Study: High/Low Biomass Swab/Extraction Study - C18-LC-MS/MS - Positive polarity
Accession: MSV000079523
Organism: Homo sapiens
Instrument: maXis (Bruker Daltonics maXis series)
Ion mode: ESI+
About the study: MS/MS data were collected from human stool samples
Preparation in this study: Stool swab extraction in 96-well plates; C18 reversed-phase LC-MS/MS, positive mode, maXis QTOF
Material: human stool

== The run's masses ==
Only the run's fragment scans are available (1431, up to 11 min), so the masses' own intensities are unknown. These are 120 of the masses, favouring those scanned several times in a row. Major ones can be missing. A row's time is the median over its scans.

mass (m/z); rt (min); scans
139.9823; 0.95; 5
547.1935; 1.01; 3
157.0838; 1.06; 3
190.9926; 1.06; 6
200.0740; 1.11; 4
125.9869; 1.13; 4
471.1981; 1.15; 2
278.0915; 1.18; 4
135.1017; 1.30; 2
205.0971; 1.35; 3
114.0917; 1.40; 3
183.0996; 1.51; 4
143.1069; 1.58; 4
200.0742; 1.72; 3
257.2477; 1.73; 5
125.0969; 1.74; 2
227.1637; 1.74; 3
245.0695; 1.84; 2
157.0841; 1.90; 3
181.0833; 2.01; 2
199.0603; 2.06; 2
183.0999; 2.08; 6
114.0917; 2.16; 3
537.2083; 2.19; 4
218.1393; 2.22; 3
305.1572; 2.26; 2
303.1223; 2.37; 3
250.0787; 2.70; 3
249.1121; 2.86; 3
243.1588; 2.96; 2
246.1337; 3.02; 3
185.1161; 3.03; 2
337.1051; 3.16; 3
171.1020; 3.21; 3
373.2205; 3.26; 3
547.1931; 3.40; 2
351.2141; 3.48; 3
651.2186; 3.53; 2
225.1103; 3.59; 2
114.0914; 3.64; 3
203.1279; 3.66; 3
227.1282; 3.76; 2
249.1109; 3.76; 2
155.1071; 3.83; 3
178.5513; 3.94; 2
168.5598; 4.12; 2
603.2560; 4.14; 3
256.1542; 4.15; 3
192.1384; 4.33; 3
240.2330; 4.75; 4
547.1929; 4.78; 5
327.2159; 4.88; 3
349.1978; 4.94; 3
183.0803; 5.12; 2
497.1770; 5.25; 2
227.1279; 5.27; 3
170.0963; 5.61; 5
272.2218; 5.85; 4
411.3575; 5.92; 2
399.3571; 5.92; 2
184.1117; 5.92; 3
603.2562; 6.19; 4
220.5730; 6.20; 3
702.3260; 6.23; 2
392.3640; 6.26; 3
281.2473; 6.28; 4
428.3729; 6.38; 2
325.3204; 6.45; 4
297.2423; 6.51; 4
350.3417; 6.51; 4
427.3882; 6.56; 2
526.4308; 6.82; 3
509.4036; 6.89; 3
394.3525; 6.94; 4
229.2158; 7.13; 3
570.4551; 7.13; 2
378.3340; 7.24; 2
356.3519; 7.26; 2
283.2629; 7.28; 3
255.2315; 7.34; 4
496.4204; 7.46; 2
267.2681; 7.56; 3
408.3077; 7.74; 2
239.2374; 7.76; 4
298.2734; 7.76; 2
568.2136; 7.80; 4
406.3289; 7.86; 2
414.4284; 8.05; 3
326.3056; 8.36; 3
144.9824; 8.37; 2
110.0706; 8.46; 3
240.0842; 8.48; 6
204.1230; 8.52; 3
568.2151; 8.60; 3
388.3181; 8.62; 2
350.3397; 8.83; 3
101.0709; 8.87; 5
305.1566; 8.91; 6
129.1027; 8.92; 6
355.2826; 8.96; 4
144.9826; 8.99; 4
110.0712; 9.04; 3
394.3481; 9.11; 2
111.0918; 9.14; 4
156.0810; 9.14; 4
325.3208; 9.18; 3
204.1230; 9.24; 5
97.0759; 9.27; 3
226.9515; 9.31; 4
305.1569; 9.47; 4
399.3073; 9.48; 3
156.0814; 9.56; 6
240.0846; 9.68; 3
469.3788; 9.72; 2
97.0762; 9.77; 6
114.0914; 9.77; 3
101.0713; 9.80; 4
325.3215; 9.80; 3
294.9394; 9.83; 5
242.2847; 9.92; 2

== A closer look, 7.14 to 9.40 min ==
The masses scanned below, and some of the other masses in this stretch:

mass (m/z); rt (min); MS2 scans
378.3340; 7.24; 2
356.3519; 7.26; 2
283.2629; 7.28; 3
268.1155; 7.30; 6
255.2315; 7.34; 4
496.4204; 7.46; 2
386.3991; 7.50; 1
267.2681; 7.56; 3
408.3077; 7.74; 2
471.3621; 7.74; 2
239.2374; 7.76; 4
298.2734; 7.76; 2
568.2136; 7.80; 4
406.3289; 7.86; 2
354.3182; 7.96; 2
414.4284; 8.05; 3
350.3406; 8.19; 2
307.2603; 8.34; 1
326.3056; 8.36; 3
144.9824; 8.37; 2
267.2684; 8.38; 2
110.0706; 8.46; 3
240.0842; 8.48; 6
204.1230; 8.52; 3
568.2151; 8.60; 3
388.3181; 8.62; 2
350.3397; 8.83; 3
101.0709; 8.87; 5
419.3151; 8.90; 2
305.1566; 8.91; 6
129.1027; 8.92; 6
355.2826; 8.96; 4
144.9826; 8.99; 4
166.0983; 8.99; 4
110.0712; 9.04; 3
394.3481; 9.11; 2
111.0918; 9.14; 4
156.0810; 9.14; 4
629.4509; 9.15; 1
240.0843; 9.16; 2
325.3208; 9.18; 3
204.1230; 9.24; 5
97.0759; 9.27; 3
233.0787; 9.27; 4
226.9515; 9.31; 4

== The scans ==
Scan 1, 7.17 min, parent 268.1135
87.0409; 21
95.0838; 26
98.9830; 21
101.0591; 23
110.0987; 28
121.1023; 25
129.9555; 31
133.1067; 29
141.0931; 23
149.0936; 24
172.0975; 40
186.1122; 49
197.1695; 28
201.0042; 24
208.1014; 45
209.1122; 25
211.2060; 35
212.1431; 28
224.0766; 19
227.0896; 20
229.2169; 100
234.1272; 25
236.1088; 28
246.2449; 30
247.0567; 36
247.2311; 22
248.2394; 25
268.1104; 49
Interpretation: Mass differences fit H2S to 234.1272. By mass alone: 121.1023 C9H13+.

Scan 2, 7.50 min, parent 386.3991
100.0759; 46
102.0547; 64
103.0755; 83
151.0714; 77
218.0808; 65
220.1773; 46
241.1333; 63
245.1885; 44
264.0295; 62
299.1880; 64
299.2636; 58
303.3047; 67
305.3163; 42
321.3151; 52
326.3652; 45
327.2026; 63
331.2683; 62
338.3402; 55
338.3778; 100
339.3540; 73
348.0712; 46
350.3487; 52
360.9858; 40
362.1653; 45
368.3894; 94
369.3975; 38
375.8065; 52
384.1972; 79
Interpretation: Mass differences fit H2O to 368.3894. By mass alone: 102.0547 C4H8NO2+. Formula candidates: C24H52NO2+ 0.22.

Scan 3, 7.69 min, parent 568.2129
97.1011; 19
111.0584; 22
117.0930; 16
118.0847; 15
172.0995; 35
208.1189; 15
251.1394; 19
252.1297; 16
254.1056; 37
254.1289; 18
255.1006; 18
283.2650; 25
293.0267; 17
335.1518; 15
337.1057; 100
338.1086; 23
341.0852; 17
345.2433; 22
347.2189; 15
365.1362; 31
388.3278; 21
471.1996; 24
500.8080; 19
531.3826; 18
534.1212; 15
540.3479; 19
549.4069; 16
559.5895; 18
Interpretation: Mass differences fit C8H13NO5 to 365.1362. By mass alone: 97.1011 C7H13+.

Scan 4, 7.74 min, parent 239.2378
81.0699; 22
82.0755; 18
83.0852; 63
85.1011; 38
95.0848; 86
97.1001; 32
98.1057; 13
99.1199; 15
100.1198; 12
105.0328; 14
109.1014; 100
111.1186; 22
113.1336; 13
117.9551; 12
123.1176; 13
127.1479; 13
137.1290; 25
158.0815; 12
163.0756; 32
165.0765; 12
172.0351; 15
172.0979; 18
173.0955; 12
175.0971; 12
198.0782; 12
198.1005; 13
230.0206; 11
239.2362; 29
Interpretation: The ion is C16H31O+. Likely class: Fatty Acyls.
Annotated peaks:
  81.0699: C6H9+
  83.0852: C6H11+
  85.1011: C6H13+
  95.0848: C7H11+
  97.1001: C7H13+
  109.1014: C8H13+
  113.1336: C8H17+
  123.1176: C9H15+
  127.1479: C9H19+
  239.2362: C16H31O+ precursor

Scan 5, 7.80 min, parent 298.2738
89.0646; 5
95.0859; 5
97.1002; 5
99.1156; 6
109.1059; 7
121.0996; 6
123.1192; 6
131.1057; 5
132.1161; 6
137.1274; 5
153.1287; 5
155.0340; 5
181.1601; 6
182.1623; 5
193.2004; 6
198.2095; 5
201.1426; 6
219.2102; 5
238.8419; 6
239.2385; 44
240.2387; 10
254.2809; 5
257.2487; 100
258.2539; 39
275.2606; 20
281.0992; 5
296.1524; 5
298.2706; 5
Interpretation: The ion is C18H36NO2+.
Annotated peaks:
  95.0859: C7H11+
  97.1002: C7H13+
  99.1156: C7H15+
  131.1057: C7H15O2+
  153.1287: C10H17O+
  181.1601: C12H21O+
  219.2102: C16H27+
  239.2385: C16H31O+ (C2H5NO lost)
  257.2487: C16H33O2+ (C2H3N lost)

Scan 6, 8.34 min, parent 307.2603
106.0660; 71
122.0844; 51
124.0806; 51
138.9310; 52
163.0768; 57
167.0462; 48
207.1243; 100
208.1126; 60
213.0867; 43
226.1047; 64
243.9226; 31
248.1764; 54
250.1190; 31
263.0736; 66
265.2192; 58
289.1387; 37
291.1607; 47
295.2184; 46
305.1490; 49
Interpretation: The ion is C18H36NaO2+. Another ion of the same compound would help confirm this. Much of the strong signal is not assigned to this ion.

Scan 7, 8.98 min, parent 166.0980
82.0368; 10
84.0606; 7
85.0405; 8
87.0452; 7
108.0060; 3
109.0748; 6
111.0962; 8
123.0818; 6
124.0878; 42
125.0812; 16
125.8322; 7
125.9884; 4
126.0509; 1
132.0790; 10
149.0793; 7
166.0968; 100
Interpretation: Tentative composition C8H12N3O+. This scan alone may not settle the call.

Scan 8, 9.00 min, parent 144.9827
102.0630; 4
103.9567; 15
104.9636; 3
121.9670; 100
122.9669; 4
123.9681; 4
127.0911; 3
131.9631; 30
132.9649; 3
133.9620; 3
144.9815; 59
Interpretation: Reads as iron adduct ion (FeC3H7NO2+). This scan alone may not settle the call.

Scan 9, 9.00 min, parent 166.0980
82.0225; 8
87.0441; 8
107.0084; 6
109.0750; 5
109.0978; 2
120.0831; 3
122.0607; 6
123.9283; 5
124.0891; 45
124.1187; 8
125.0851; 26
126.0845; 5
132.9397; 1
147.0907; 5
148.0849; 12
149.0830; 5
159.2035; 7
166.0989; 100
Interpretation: The ion is C8H12N3O+. This scan alone may not settle the call.

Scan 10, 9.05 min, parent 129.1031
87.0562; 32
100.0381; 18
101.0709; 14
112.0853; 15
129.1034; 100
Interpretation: Likely formula C6H12N2O ([M+H]+, ion C6H13N2O+).
Annotated peaks:
  87.0562: C3H7N2O+ (C3H6 lost)
  101.0709: C4H9N2O+ (C2H4 lost)
  129.1034: C6H13N2O+ precursor

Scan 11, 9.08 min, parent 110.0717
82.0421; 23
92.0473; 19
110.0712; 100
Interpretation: Tentative composition C5H8N3+. This scan alone may not settle the call.

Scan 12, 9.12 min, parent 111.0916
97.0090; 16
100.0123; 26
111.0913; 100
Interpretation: Tentative composition C6H11N2+. This scan alone may not settle the call.

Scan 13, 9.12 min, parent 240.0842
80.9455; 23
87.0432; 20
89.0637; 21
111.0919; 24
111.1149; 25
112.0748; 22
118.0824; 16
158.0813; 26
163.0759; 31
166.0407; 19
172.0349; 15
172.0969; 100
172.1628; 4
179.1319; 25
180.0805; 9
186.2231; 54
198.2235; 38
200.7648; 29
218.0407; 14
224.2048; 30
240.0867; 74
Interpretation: By mass alone: 87.0432 C4H7O2+.

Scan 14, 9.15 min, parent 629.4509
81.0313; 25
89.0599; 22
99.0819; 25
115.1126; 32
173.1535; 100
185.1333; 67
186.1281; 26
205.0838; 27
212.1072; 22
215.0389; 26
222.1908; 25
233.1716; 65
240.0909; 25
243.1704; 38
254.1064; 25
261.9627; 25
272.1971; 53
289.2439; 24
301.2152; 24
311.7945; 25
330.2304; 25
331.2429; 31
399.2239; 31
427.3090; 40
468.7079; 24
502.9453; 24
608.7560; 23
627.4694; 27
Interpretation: By mass alone: 99.0819 C6H11O+, 89.0599 C4H9O2+. Commonly read as 89.0599 (polyethylene glycol unit), though other structures fit.

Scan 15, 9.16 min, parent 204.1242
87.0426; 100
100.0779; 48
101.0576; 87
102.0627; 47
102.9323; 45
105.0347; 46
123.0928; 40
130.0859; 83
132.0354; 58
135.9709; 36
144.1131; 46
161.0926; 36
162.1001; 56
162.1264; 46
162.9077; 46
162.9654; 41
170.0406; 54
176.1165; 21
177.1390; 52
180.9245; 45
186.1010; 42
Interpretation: By mass alone: 123.0928 C7H11N2+.

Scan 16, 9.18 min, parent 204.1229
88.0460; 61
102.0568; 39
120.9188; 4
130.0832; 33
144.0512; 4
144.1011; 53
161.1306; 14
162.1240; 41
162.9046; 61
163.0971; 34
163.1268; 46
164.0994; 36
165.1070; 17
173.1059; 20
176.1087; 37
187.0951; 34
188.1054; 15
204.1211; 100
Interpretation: Tentative composition C9H18NO4+. This scan alone may not settle the call.

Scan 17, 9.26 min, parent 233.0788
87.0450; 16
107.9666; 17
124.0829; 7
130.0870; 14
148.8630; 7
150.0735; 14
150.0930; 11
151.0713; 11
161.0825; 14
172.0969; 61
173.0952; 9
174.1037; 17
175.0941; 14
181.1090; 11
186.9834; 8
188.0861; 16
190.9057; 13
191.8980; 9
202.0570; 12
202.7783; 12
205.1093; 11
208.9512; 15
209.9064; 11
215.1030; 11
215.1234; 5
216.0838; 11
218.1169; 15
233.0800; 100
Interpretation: Tentative composition C11H14NaO4+. The call may need more than this one scan. Much of the strong signal is not assigned to this ion.

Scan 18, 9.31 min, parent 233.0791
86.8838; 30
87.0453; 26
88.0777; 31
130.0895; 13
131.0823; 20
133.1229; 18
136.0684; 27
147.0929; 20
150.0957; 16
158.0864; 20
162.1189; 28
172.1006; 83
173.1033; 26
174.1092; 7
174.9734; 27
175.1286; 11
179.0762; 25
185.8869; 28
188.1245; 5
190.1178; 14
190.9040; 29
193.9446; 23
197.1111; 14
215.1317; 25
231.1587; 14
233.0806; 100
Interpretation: By mass alone: 87.0453 C4H7O2+.

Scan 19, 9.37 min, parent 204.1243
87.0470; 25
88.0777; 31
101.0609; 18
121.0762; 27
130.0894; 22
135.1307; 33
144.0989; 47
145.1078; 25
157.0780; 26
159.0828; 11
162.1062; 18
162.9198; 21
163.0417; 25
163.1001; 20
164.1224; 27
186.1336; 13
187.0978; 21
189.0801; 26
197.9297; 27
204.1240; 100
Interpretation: Tentative composition C9H18NO4+. This scan alone may not settle the call. Much of the strong signal is not assigned to this ion.

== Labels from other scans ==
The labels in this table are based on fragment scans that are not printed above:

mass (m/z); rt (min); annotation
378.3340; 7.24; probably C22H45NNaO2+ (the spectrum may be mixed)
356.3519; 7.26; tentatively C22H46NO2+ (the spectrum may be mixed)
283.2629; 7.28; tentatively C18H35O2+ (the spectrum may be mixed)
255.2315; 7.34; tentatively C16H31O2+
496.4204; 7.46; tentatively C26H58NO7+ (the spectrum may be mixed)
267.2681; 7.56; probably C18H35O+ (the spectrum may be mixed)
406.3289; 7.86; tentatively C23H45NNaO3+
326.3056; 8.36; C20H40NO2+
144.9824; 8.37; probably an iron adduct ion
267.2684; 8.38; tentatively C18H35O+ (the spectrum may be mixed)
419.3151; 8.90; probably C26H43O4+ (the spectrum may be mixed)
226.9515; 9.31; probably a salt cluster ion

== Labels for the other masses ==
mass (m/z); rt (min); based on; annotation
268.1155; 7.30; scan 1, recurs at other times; no label (perhaps background, or a peak's tail)
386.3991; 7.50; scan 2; no label
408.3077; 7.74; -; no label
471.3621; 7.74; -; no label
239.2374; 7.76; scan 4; C16H31O+
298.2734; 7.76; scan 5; C18H36NO2+
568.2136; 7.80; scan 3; no label
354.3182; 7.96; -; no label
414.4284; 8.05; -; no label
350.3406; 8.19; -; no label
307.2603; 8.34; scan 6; probably C18H36NaO2+ (the spectrum may be mixed)
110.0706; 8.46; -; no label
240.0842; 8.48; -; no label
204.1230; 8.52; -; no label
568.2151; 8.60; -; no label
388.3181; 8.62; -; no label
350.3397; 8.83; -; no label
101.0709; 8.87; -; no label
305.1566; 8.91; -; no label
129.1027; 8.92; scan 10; probably C6H12N2O [M+H]+
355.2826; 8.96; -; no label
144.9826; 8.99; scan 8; probably an iron adduct ion
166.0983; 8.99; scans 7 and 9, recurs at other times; tentatively C8H12N3O+ (perhaps background, or a peak's tail)
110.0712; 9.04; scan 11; tentatively C5H8N3+
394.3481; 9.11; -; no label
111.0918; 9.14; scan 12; tentatively C6H11N2+
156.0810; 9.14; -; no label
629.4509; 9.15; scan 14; no label
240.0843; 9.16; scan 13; no label
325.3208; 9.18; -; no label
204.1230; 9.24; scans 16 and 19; tentatively C9H18NO4+
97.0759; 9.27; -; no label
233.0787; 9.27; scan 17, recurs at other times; tentatively C11H14NaO4+ (the spectrum may be mixed) (perhaps background, or a peak's tail)